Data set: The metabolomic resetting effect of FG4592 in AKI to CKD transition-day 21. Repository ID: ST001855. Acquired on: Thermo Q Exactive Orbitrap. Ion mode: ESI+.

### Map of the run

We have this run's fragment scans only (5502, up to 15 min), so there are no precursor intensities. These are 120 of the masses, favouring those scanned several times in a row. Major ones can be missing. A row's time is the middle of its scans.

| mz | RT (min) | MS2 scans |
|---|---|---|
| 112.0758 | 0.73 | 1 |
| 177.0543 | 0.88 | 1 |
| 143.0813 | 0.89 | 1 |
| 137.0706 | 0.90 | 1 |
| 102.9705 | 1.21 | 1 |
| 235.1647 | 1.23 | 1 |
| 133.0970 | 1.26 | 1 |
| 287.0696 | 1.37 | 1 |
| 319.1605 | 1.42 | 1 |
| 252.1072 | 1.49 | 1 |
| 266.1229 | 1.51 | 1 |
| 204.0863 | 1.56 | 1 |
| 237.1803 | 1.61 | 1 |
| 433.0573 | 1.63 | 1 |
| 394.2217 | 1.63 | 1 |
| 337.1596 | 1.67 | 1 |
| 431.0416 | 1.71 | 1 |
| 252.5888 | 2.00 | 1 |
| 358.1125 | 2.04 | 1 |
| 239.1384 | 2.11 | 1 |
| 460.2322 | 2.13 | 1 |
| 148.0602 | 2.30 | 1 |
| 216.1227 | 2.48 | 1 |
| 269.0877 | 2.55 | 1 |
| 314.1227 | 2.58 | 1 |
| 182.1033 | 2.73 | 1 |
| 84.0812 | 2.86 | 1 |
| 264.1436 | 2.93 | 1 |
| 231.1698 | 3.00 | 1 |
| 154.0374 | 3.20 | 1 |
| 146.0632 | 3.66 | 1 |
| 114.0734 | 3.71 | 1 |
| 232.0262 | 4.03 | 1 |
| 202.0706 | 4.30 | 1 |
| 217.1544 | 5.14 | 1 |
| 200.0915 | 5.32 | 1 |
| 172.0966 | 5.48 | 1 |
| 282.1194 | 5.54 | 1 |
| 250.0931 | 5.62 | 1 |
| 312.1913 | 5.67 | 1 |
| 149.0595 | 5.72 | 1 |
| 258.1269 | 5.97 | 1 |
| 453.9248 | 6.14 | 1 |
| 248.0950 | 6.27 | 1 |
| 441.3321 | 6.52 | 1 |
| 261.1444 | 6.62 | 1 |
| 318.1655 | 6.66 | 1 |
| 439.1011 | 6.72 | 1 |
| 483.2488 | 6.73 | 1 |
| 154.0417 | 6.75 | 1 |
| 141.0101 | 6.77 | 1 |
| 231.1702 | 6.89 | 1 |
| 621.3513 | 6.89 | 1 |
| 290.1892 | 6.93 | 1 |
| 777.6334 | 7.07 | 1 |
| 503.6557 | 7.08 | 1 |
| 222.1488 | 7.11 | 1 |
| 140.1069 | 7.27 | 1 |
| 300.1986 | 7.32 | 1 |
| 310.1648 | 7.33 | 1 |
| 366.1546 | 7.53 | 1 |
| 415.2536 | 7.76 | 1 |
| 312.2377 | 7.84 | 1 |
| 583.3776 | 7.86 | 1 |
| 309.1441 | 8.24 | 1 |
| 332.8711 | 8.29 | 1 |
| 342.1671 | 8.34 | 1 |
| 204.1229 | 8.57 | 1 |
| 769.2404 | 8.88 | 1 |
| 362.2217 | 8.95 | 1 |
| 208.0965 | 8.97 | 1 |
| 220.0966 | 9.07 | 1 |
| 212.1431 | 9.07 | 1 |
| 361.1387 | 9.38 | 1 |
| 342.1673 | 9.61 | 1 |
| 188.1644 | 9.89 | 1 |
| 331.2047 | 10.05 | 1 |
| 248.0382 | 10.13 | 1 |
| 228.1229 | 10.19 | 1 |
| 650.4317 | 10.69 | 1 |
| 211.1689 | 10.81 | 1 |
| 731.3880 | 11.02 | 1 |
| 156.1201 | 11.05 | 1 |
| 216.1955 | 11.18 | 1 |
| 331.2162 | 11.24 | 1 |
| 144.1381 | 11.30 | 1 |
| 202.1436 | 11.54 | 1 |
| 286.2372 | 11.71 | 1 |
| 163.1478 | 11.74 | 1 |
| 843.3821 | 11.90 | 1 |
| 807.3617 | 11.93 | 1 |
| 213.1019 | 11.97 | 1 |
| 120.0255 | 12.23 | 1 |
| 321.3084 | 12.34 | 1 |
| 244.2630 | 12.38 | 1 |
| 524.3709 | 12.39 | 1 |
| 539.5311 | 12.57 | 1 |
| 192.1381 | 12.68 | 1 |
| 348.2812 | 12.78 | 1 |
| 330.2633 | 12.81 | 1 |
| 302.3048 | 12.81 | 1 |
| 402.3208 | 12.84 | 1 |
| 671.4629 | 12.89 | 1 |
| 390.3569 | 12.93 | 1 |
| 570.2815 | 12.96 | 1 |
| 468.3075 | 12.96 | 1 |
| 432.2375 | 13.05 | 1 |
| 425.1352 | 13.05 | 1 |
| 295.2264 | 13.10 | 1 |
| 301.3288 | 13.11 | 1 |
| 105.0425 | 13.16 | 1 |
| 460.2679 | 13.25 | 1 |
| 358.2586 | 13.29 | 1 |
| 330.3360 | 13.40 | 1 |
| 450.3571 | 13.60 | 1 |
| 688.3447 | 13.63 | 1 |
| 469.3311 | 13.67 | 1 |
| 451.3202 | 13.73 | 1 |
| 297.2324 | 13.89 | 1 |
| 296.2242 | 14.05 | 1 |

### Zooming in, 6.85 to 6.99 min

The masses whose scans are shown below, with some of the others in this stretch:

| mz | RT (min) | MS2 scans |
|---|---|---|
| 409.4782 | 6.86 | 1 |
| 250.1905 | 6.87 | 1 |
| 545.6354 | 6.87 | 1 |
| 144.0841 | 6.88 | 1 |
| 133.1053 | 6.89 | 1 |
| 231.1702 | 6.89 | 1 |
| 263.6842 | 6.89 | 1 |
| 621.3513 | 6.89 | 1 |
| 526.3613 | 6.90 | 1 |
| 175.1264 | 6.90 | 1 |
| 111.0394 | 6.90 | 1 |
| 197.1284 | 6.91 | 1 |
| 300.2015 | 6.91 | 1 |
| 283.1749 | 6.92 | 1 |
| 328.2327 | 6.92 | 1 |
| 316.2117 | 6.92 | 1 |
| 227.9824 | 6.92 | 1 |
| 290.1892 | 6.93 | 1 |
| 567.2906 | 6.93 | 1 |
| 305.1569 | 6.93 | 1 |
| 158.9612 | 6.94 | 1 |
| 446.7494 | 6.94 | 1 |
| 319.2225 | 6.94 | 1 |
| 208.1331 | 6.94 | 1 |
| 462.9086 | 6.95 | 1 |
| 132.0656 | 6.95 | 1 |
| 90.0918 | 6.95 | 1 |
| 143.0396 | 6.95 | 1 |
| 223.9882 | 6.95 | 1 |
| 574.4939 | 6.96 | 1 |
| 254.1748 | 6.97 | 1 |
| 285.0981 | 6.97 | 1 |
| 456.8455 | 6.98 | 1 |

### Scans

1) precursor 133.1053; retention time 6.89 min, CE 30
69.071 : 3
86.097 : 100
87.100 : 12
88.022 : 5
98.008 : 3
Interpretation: C6H14NO2+; most likely C6H13NO2 as [M+H]+. No structure assigned. Class: Carboxylic acids and derivatives. What was isolated is the M+1 isotope of that ion.

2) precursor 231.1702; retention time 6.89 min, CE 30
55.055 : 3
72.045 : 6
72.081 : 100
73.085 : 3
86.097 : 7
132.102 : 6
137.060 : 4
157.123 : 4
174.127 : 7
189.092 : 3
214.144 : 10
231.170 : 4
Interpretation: C11H23N2O3+; most likely C11H22N2O3 as [M+H]+. No structure assigned.
Candidates for C11H22N2O3 [M+H]+, with the chance of each: Valylleucine, CC(C)CC(NC(=O)C(N)C(C)C)C(=O)O: 0.15; ValylIsoleucine, CCC(C)C(NC(=O)C(N)C(C)C)C(=O)O: 0.09; not listed: 0.76

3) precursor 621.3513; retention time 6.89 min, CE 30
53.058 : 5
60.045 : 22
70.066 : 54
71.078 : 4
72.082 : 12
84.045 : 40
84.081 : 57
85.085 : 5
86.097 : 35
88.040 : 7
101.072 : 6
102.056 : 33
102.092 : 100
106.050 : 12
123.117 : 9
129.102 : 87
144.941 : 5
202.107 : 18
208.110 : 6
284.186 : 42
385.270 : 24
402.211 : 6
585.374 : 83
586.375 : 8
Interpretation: Low-mass fragments fit 129.102 C6H13N2O+, 102.092 C5H12NO+, 86.097 C5H12N+, 84.081 C5H10N+, 84.045 C4H6NO+. Often a marker: 86.097 (leucine or isoleucine immonium), 84.081 (lysine or pipecolate immonium), 84.045 (glutamate or glutamine fragment); isomers are possible.

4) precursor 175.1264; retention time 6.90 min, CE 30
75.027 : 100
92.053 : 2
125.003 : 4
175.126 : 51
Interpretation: Best ion formula, uncertain: C8H19N2S+.

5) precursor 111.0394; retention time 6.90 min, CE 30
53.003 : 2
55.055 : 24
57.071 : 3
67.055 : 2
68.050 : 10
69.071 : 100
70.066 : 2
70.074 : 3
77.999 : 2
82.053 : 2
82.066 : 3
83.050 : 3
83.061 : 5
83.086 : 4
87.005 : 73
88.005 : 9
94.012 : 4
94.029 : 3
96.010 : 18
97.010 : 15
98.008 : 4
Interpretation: No confident match or formula. The spectrum may be mixed.

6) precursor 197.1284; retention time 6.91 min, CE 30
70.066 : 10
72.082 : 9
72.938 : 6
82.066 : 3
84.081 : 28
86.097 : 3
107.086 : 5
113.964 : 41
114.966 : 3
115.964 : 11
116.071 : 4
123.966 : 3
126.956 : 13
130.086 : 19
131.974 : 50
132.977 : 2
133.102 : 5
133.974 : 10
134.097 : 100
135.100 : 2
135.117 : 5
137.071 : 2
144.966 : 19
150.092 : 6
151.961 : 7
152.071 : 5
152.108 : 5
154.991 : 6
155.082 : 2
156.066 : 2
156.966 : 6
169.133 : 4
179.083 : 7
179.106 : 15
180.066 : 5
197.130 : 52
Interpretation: Low-mass fragments fit 150.092 C9H12NO+, 134.097 C9H12N+, 130.086 C6H12NO2+, 84.081 C5H10N+, 70.066 C4H8N+. Often a marker: 84.081 (lysine or pipecolate immonium); isomers are possible.

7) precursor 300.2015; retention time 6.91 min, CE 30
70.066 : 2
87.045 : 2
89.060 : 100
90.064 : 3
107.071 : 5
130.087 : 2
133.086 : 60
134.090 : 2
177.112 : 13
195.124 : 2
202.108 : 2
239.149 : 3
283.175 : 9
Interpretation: C12H26O7, seen as [M+NH4]+; assigned to Hexaethylene glycol, OCCOCCOCCOCCOCCOCCO. Class: Organooxygen compounds.
Candidates for C12H26O7 [M+NH4]+, with the chance of each: Hexaethylene glycol, OCCOCCOCCOCCOCCOCCO: 0.93; not listed: 0.07

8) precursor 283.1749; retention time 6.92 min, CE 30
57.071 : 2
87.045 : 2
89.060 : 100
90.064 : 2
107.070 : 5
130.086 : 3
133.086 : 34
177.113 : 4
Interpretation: Elutes with scan 7, and together they fit one molecule, C12H26O7, as [M+NH4]+ there and [M+H]+ here. The ion is then C12H27O7+.

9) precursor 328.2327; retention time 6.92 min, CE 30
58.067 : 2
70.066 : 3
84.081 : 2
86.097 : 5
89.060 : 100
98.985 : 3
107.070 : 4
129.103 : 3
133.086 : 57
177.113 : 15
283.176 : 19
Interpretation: Precursor loses C2H7N to 283.176. Tentatively CCOCCOCCOCCOCCOCCOCCO (C14H30O7, [M+NH4]+). Class: Organooxygen compounds.
Candidates for C14H30O7 [M+NH4]+, with the chance of each: CCOCCOCCOCCOCCOCCOCCO: 0.61; not listed: 0.39

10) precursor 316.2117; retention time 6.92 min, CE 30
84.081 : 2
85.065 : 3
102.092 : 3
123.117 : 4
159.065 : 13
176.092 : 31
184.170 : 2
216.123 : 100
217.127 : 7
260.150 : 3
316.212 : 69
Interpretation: Fragments: 216.123 C10H18NO4+, 176.092 C7H14NO4+, 159.065 C7H11O4+. Tentatively COC(=O)CCC(=O)OCCN1C(C)(C)CC(O)CC1(C)C (C16H29NO5, [M+H]+).
Candidates for C16H29NO5 [M+H]+, with the chance of each: COC(=O)CCC(=O)OCCN1C(C)(C)CC(O)CC1(C)C: 0.65; C=C(CC(=O)OC)OOCCN1C(C)(C)CC(O)CC1(C)C: 0.06; COC(=O)CCC(=O)OCCN1C(C)(C)CCC(O)C1(C)C: 0.03; not listed: 0.26

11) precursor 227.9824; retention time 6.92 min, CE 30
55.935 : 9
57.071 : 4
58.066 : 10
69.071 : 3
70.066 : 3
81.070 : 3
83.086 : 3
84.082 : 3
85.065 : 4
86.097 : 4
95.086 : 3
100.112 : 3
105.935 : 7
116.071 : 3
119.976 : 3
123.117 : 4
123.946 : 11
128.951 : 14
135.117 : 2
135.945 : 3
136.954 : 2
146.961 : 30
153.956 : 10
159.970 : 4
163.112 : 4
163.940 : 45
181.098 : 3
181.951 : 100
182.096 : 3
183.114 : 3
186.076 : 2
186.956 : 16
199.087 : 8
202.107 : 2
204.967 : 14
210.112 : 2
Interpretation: Likely inorganic or metal-containing ion. The spectrum may be mixed.

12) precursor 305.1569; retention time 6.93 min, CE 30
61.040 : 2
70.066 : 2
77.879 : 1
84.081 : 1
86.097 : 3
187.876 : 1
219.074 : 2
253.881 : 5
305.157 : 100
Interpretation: Comes out with scan 7, and together they fit one molecule, C12H26O7, as [M+NH4]+ there and [M+Na]+ here. Without that clue: Low-mass fragments fit 86.097 C5H12N+, 84.081 C5H10N+, 70.066 C4H8N+. Often a marker: 86.097 (leucine or isoleucine immonium), 84.081 (lysine or pipecolate immonium), 70.066 (proline immonium); isomers are possible.

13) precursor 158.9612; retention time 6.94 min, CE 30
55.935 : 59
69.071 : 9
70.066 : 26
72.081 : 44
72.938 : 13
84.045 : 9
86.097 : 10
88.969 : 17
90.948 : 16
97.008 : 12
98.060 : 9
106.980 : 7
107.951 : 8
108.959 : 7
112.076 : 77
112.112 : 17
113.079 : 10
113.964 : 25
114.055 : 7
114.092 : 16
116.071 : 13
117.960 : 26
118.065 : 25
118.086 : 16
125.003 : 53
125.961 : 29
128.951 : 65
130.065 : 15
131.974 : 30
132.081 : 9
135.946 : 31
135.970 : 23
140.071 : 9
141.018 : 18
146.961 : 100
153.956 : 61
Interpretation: Reads as iron adduct ion (FeC3H5NO3+). A better scan would help confirm this.

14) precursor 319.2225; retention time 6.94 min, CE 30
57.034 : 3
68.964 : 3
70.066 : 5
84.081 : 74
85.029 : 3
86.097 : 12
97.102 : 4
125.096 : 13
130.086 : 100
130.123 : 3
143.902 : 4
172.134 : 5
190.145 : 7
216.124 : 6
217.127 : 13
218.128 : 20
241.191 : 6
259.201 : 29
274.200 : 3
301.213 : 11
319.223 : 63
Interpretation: C15H31N2O5+; most likely C15H30N2O5 as [M+H]+. No structure assigned. Class: Carboxylic acids and derivatives.

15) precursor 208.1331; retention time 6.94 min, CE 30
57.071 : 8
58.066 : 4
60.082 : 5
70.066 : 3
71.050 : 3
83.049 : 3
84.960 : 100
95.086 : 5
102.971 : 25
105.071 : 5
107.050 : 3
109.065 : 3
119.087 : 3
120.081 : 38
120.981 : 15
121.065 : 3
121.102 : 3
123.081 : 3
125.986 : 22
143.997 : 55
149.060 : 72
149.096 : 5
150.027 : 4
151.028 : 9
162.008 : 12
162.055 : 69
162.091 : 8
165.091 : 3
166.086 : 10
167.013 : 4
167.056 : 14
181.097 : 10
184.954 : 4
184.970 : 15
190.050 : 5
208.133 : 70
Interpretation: Precursor loses C3H9N to 149.060. Best ion formula, uncertain: C12H18NO2+. Much of the strong signal is not assigned to this ion. The spectrum may be mixed.

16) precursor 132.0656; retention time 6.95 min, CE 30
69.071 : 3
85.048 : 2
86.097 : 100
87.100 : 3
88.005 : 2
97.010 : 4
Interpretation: Best ion formula, uncertain: C5H10NO3+. Much of the strong signal is not assigned to this ion. The spectrum may be mixed.

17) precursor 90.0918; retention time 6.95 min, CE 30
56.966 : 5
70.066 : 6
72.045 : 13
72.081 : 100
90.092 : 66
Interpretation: Precursor loses H2O to 72.081. Low-mass fragments fit 72.081 C4H10N+. The spectrum may be mixed.

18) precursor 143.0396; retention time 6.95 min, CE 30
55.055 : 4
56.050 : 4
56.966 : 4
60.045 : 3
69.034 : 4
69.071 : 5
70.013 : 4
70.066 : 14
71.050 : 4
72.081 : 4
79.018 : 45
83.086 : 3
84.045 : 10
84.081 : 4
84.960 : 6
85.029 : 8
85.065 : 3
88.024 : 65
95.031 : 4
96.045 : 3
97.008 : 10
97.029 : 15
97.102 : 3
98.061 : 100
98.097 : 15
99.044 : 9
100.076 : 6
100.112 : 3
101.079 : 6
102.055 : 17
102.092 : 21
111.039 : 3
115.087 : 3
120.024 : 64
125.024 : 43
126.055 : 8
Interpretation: Low-mass fragments fit 98.061 C5H8NO+, 84.045 C4H6NO+, 70.066 C4H8N+. The spectrum may be mixed.

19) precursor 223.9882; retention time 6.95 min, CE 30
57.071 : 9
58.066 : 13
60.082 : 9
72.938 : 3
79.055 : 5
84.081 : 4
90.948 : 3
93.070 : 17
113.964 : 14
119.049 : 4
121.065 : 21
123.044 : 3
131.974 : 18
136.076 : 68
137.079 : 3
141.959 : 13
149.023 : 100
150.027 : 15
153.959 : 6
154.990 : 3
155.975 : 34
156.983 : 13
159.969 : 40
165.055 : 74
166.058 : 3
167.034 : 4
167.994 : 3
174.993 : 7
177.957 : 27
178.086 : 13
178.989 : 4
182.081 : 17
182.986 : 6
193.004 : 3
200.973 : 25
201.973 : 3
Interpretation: Unassigned. The spectrum may be mixed.

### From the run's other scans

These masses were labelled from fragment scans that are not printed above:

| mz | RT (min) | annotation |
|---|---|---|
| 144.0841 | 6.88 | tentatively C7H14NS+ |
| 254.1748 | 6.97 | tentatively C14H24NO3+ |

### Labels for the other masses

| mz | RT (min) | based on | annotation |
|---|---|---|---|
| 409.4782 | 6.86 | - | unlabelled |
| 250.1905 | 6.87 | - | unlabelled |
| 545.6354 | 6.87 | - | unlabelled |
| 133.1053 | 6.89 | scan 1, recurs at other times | perhaps an isotope peak of C6H14NO2+ (perhaps background, or a peak's tail) |
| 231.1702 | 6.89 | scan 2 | probably C11H22N2O3 [M+H]+ |
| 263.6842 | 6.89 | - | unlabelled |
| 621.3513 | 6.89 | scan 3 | unlabelled |
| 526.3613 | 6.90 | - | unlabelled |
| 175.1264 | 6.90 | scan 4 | tentatively C8H19N2S+ |
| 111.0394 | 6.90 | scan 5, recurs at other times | unlabelled (perhaps background, or a peak's tail) |
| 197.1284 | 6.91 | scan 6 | unlabelled |
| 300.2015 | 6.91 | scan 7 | Hexaethylene glycol, C12H26O7 [M+NH4]+, usually a lab contaminant |
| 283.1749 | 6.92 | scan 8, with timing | probably [M+H]+ of the molecule that gives 300.2015 (Hexaethylene glycol), usually a lab contaminant |
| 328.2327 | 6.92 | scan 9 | tentatively CCOCCOCCOCCOCCOCCOCCO, C14H30O7 [M+NH4]+, usually a lab contaminant |
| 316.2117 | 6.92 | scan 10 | tentatively COC(=O)CCC(=O)OCCN1C(C)(C)CC(O)CC1(C)C, C16H29NO5 [M+H]+, usually a lab contaminant |
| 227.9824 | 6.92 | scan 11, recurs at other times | probably an inorganic or metal-containing ion (perhaps background, or a peak's tail) |
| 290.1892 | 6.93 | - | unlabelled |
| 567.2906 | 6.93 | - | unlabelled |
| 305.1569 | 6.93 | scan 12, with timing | probably [M+Na]+ of the molecule that gives 300.2015 (Hexaethylene glycol), usually a lab contaminant |
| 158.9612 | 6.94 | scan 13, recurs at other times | probably an iron adduct ion (perhaps background, or a peak's tail) |
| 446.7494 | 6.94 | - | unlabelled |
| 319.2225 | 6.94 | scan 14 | probably C15H30N2O5 [M+H]+ |
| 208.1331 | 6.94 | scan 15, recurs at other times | tentatively C12H18NO2+ (the spectrum may be mixed) (perhaps background, or a peak's tail) |
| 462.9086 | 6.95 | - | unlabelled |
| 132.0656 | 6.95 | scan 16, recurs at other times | tentatively C5H10NO3+ (the spectrum may be mixed) (perhaps background, or a peak's tail) |
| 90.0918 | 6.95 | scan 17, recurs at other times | unlabelled (perhaps background, or a peak's tail) |
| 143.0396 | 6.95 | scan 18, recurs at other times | unlabelled (perhaps background, or a peak's tail) |
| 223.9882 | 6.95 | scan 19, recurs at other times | unlabelled (perhaps background, or a peak's tail) |
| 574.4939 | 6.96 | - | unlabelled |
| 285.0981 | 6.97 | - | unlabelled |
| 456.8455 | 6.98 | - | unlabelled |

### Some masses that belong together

- At 6.91 min, 3 masses probably come from one molecule, Hexaethylene glycol (C12H26O7), usually a lab contaminant: 300.2015 [M+NH4]+, 283.1749 [M+H]+ and 305.1569 [M+Na]+.